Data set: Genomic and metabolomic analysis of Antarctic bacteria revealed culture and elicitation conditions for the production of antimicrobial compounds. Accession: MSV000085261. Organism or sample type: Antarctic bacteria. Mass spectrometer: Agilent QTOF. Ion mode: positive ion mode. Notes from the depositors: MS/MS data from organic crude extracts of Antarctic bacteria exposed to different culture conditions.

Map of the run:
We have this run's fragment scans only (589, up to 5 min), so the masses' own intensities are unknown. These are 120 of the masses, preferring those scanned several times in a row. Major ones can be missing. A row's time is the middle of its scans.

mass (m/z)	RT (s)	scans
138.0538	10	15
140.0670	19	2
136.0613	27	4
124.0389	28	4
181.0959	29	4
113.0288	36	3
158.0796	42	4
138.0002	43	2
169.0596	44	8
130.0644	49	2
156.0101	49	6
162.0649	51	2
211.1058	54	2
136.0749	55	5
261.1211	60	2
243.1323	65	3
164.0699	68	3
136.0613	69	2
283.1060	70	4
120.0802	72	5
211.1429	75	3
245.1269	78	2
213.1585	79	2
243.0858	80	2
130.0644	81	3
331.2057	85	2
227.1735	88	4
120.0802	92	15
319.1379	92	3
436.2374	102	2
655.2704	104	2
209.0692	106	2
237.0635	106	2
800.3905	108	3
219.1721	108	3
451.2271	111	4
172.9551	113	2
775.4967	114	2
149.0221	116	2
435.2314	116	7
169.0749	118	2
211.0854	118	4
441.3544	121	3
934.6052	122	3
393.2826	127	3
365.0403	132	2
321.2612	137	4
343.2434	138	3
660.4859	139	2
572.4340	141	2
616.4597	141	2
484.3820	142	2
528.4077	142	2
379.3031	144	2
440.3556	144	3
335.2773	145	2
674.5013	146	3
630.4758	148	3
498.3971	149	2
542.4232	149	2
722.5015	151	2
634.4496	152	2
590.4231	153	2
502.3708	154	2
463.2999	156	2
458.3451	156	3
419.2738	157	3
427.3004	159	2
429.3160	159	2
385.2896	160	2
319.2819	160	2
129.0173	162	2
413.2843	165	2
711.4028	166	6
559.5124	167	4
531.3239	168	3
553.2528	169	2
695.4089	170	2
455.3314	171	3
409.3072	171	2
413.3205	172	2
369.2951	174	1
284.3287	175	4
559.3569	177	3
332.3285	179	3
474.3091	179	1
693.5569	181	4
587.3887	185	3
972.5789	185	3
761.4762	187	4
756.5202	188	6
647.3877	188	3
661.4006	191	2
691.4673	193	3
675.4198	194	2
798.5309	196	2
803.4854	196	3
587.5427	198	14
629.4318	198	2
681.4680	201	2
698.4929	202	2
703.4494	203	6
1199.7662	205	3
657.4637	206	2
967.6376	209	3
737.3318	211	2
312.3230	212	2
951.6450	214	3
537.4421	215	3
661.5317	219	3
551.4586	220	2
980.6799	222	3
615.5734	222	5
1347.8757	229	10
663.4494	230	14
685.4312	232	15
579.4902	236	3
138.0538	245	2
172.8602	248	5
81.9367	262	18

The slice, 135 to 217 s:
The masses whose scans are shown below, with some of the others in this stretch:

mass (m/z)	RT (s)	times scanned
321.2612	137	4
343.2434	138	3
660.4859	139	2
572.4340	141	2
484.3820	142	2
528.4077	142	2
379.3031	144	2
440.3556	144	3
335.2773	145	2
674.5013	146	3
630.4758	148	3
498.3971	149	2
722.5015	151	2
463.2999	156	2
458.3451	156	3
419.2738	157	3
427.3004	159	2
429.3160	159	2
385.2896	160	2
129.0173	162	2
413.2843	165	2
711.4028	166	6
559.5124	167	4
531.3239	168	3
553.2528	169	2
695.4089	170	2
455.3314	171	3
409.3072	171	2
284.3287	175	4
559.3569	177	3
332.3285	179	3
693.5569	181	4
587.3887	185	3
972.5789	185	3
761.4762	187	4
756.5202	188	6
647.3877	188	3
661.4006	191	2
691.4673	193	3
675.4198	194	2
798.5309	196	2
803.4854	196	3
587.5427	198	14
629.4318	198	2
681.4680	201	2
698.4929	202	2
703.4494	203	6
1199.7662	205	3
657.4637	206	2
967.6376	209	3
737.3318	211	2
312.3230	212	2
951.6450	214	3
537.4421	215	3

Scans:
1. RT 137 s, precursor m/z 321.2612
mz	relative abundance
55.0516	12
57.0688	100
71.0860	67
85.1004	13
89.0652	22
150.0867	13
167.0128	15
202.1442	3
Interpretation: C17H37O5+; most likely C17H36O5 as [M+H]+. No structure assigned. This scan alone may not settle the call.
Candidates for C17H36O5 [M+H]+, with the chance of each:
  0.33 2-[2-[2-(2-nonoxyethoxy)ethoxy]ethoxy]ethanol, CCCCCCCCCOCCOCCOCCOCCO
  0.03 2-[2-[2-[2-(3-methyloctoxy)ethoxy]ethoxy]ethoxy]ethanol, CCCCCC(C)CCOCCOCCOCCOCCO
  0.64 something else

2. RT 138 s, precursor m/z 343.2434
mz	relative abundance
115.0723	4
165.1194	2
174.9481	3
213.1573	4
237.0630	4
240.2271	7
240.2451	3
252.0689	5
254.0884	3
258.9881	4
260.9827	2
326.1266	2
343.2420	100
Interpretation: Appears at about the same time as scan 1, and together they fit one molecule, C17H36O5, as [M+H]+ there and [M+Na]+ here. That would make the ion C17H36NaO5+.

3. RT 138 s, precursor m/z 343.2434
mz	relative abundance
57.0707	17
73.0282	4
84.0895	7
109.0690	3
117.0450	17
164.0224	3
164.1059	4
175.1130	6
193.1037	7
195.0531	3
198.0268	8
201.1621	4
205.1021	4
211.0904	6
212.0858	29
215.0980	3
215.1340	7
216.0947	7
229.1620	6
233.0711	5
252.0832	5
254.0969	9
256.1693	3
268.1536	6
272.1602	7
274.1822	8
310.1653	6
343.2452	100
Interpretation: Comes out with scan 1, and together they fit one molecule, C17H36O5, as [M+H]+ there and [M+Na]+ here. So this ion is probably C17H36NaO5+.

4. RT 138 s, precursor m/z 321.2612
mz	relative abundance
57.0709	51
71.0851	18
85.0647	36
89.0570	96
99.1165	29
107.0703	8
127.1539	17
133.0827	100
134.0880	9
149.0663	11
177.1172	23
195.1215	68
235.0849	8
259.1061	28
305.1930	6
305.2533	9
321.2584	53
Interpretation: Small ions: 99.1165 C7H15+, 71.0851 C5H11+, 57.0709 C4H9+. No formula scored well. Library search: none.

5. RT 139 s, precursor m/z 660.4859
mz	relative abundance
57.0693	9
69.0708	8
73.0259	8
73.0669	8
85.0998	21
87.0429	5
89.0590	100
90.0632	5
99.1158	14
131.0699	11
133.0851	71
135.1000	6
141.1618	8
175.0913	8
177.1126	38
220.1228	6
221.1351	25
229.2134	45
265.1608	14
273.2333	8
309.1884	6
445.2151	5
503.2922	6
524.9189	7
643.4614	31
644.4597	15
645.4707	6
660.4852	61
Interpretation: Losses from the precursor: NH3 to 643.4614. Peaks explained: 133.0851 C6H13O3+, 89.0590 C4H9O2+. Tentatively CCCCCCCCCCOCCOCCOCCOCCOCCOCCOCCOCCOCCOCCOCCO or a related isomer (C32H66O12, [M+NH4]+).
Candidates for C32H66O12 [M+NH4]+, with the chance of each:
  0.44 CCCCCCCCCCOCCOCCOCCOCCOCCOCCOCCOCCOCCOCCOCCO
  0.56 something else

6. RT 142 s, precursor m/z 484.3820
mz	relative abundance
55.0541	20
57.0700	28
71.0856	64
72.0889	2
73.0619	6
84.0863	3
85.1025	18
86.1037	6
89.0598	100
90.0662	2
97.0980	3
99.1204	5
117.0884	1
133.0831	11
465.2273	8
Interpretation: Peaks explained: 89.0598 C4H9O2+, 71.0856 C5H11+. Tentatively CCCCCCCCCCOCCOCCOCCOCCOCCOCCOCCO or a related isomer (C24H50O8, [M+NH4]+). Likely class: Organooxygen compounds.

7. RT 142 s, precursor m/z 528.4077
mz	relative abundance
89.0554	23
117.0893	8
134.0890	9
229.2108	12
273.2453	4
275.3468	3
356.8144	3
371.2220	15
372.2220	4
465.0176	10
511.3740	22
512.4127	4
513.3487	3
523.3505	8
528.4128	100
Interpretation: The ion is C26H58NO9+. This scan alone may not settle the call.

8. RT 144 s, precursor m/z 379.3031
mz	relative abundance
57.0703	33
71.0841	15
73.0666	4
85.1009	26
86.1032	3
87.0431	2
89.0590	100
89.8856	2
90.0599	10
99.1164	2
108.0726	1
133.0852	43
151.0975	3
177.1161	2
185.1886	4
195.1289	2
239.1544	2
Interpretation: Assigned ions: 133.0852 C6H13O3+, 89.0590 C4H9O2+, 85.1009 C6H13+, 57.0703 C4H9+. Tentatively 2-[2-[2-[2-(2-decoxyethoxy)ethoxy]ethoxy]ethoxy]ethanol, CCCCCCCCCCOCCOCCOCCOCCOCCO or a related isomer (C20H42O6, [M+H]+). Likely class: Organooxygen compounds.

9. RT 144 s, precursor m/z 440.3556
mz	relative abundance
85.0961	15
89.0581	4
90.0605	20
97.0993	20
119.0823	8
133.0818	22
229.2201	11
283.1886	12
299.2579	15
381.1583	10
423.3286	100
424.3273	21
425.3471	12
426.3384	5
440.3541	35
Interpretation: Losses from the precursor: NH3 to 423.3286. The ion is C22H50NO7+. Likely class: Organooxygen compounds. This scan alone may not settle the call.

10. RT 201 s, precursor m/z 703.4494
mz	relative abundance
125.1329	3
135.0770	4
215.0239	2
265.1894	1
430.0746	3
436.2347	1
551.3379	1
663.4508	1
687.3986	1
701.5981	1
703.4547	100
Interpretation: C42H64NaO7+; most likely C42H64O7 as [M+Na]+. No structure assigned. This scan alone may not settle the call.
Candidates for C42H64O7 [M+Na]+, with the chance of each:
  0.35 CCCCCCCCCCCCCCCCCC(=O)OCC(O)C1OC(c2ccc(C)c(C)c2)OC2COC(c3ccc(C)c(C)c3)OC21
  0.65 something else

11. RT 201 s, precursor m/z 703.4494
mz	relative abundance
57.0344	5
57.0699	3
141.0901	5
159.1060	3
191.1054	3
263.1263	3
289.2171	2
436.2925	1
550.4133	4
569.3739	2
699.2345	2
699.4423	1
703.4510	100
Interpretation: C42H64NaO7+; most likely C42H64O7 as [M+Na]+. No structure assigned. This scan alone may not settle the call.
Candidates for C42H64O7 [M+Na]+, with the chance of each:
  0.35 CCCCCCCCCCCCCCCCCC(=O)OCC(O)C1OC(c2ccc(C)c(C)c2)OC2COC(c3ccc(C)c(C)c3)OC21
  0.65 something else

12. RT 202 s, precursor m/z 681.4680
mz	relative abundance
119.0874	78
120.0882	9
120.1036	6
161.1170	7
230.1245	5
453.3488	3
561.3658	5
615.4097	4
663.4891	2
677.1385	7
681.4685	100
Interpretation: Appears at about the same time as scan 10, and together they fit one molecule, C42H64O7, as [M+Na]+ there and [M+H]+ here. Without that clue: Best ion formula, uncertain: C35H70O10P+. This scan alone may not settle the call.

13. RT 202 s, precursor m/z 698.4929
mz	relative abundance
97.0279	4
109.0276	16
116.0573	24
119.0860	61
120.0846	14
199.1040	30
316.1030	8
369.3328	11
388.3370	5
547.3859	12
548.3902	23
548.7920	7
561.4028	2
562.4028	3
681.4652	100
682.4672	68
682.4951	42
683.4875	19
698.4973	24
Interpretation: Comes out with scan 10, and together they fit one molecule, C42H64O7, as [M+Na]+ there and [M+NH4]+ here. That would make the ion C42H68NO7+.

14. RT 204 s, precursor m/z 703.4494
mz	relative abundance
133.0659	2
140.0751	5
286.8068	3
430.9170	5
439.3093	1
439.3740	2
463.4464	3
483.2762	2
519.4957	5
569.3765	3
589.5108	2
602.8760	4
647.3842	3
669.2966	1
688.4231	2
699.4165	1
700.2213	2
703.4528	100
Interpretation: Losses from the precursor: C4H8 to 647.3842. Best ion formula, uncertain: C42H64NaO7+. This scan alone may not settle the call.

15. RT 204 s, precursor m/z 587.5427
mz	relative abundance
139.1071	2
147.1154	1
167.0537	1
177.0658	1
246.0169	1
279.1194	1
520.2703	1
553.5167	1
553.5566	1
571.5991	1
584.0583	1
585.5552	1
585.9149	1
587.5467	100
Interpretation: The ion is C36H72N2NaO2+. Another ion of the same compound would help confirm this.

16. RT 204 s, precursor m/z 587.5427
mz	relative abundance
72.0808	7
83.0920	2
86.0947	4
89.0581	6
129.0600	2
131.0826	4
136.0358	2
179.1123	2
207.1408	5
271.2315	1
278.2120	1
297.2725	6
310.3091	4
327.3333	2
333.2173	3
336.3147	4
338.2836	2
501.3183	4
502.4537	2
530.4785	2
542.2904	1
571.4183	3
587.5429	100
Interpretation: Tentatively N-[2-(hexadecanoylamino)ethyl]octadecanamide, CCCCCCCCCCCCCCCCCC(=O)NCCNC(=O)CCCCCCCCCCCCCCC or a related isomer (C36H72N2O2, [M+Na]+). Another ion of the same compound would help confirm this.

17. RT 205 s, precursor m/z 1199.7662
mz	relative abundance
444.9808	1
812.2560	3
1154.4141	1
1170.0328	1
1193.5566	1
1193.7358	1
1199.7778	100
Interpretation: Best ion formula, uncertain: C73H108NaO12+. This scan alone may not settle the call.

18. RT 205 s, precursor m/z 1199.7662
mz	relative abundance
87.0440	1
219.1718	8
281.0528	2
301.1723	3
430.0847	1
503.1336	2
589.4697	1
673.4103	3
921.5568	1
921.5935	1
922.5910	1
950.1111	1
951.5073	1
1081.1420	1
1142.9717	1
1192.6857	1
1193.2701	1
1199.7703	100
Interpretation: [M+Na]+ of C73H108O12, probably Antioxidant 1010, CC(C)(C)c1cc(CCC(=O)OCC(COC(=O)CCc2cc(C(C)(C)C)c(O)c(C(C)(C)C)c2)(COC(=O)CCc2cc(C(C)(C)C)c(O)c(C(C)(C)C)c2)COC(=O)CCc2cc(C(C)(C)C)c(O)c(C(C)(C)C)c2)cc(C(C)(C)C)c1O. Likely class: Carboxylic acids and derivatives. This scan alone may not settle the call.
Candidates for C73H108O12 [M+Na]+, with the chance of each:
  0.86 Antioxidant 1010, CC(C)(C)c1cc(CCC(=O)OCC(COC(=O)CCc2cc(C(C)(C)C)c(O)c(C(C)(C)C)c2)(COC(=O)CCc2cc(C(C)(C)C)c(O)c(C(C)(C)C)c2)COC(=O)CCc2cc(C(C)(C)C)c(O)c(C(C)(C)C)c2)cc(C(C)(C)C)c1O
  0.14 something else

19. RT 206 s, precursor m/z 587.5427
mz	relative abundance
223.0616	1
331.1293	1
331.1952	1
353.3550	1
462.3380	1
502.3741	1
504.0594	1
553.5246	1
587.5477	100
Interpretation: The ion is C36H72N2NaO2+. Another ion of the same compound would help confirm this.

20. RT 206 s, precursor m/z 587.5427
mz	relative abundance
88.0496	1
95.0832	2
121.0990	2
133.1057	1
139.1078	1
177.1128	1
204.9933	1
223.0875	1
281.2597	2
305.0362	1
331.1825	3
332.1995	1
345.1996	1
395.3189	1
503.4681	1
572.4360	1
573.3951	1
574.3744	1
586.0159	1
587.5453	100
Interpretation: The ion is C36H72N2NaO2+. Another ion of the same compound would help confirm this.

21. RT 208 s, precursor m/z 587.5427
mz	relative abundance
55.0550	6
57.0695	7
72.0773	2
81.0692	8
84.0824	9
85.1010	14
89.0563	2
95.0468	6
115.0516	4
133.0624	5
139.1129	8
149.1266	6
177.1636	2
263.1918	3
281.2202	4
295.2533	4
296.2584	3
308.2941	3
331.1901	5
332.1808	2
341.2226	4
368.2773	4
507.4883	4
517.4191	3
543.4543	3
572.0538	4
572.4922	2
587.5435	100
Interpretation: Best ion formula, uncertain: C36H72N2NaO2+. Another ion of the same compound would help confirm this.

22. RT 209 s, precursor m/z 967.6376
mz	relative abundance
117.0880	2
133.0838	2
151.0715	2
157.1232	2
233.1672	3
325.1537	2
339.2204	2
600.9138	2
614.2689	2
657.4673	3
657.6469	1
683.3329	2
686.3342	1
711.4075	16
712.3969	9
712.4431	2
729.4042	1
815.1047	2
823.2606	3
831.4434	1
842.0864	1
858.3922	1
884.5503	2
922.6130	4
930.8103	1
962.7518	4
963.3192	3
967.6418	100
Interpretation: Losses from the precursor: CH3NO to 922.6130. Small ions: 157.1232 C9H17O2+. No formula scored well. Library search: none.

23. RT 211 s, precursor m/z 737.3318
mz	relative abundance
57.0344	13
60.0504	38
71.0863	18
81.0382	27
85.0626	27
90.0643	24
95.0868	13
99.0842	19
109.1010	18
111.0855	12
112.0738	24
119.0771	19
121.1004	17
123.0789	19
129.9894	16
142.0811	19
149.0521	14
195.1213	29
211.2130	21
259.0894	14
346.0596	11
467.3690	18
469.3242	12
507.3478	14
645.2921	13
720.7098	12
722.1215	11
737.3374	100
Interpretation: Small ions: 109.1010 C8H13+, 95.0868 C7H11+, 71.0863 C5H11+, 57.0344 C3H5O+. No formula scored well. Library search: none.

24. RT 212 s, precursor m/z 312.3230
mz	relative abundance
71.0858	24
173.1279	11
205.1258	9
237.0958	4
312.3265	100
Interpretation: The ion is C20H42NO+. Likely class: Fatty Acyls. This scan alone may not settle the call.

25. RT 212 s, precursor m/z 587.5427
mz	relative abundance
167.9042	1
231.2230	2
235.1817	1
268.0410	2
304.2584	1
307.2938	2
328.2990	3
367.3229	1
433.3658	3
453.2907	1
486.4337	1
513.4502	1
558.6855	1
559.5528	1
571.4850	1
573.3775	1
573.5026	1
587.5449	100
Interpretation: Best ion formula, uncertain: C36H72N2NaO2+. Another ion of the same compound would help confirm this.

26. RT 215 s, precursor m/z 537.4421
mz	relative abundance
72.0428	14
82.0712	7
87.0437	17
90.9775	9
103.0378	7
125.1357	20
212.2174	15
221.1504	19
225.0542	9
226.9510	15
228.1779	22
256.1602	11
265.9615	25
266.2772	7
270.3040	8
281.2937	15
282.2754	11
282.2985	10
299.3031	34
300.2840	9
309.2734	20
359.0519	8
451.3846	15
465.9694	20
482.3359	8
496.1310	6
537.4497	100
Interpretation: Small ions: 103.0378 C4H7O3+, 87.0437 C4H7O2+, 72.0428 C3H6NO+. No formula scored well. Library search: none.

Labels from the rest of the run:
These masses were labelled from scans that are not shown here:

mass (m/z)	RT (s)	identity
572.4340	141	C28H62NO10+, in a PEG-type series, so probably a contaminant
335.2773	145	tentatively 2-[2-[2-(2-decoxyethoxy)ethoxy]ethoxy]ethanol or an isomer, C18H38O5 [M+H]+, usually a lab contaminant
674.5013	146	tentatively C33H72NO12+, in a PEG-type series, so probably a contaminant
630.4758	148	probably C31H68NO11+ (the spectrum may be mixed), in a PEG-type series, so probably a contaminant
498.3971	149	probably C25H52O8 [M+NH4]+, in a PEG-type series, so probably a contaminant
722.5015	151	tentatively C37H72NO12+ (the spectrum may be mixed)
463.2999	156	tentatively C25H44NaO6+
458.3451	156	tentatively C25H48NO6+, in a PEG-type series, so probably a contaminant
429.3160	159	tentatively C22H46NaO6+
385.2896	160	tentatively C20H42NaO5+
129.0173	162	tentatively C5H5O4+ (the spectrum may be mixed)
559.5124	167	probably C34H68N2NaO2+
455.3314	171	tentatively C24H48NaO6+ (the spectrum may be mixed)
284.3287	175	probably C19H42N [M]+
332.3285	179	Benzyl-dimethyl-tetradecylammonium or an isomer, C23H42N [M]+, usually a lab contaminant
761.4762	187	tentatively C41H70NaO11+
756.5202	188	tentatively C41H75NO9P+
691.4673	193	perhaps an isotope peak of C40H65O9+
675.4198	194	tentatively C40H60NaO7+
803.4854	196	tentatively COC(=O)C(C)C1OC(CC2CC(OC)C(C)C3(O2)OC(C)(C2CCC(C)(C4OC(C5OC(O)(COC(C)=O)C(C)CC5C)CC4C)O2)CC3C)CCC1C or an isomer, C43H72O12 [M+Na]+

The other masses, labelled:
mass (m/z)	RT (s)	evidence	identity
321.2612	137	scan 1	probably C17H36O5 [M+H]+
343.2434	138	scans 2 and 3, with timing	probably [M+Na]+ of the molecule that gives 321.2612 (C17H36O5)
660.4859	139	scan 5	tentatively CCCCCCCCCCOCCOCCOCCOCCOCCOCCOCCOCCOCCOCCOCCO or an isomer, C32H66O12 [M+NH4]+, usually a lab contaminant
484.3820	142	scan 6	tentatively CCCCCCCCCCOCCOCCOCCOCCOCCOCCOCCO or an isomer, C24H50O8 [M+NH4]+, usually a lab contaminant
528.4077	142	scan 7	probably C26H58NO9+, in a PEG-type series, so probably a contaminant
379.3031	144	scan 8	tentatively 2-[2-[2-[2-(2-decoxyethoxy)ethoxy]ethoxy]ethoxy]ethanol or an isomer, C20H42O6 [M+H]+, usually a lab contaminant
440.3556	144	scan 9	probably C22H50NO7+, in a PEG-type series, so probably a contaminant
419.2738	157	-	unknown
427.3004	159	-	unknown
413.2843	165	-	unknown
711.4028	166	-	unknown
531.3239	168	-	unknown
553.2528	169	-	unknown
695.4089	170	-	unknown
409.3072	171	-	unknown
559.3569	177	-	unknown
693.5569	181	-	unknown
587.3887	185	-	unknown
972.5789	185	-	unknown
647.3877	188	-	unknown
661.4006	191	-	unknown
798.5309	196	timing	probably [M+NH4]+ of the molecule that gives 803.4854 (C43H72O12)
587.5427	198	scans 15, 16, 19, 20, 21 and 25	tentatively N-[2-(hexadecanoylamino)ethyl]octadecanamide or an isomer, C36H72N2O2 [M+Na]+, usually a lab contaminant
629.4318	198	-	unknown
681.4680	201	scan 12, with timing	tentatively C35H70O10P+, though it may just be [M+H]+ of the molecule that gives 703.4494 (C42H64O7)
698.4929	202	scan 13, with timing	probably [M+NH4]+ of the molecule that gives 703.4494 (C42H64O7)
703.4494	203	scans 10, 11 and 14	probably C42H64O7 [M+Na]+
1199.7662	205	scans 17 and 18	likely Antioxidant 1010, C73H108O12 [M+Na]+, usually a lab contaminant
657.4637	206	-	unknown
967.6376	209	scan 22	unknown
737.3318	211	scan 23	unknown
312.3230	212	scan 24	probably C20H42NO+
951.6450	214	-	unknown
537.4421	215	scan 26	unknown

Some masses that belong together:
- At 137 s, 2 masses probably come from one molecule, C17H36O5: 321.2612 [M+H]+ and 343.2434 [M+Na]+.
- At 196 s, 2 masses probably come from one molecule, tentatively COC(=O)C(C)C1OC(CC2CC(OC)C(C)C3(O2)OC(C)(C2CCC(C)(C4OC(C5OC(O)(COC(C)=O)C(C)CC5C)CC4C)O2)CC3C)CCC1C or an isomer (C43H72O12): 803.4854 [M+Na]+ and 798.5309 [M+NH4]+.
- At 203 s, 2 masses probably come from one molecule, C42H64O7: 703.4494 [M+Na]+ and 698.4929 [M+NH4]+.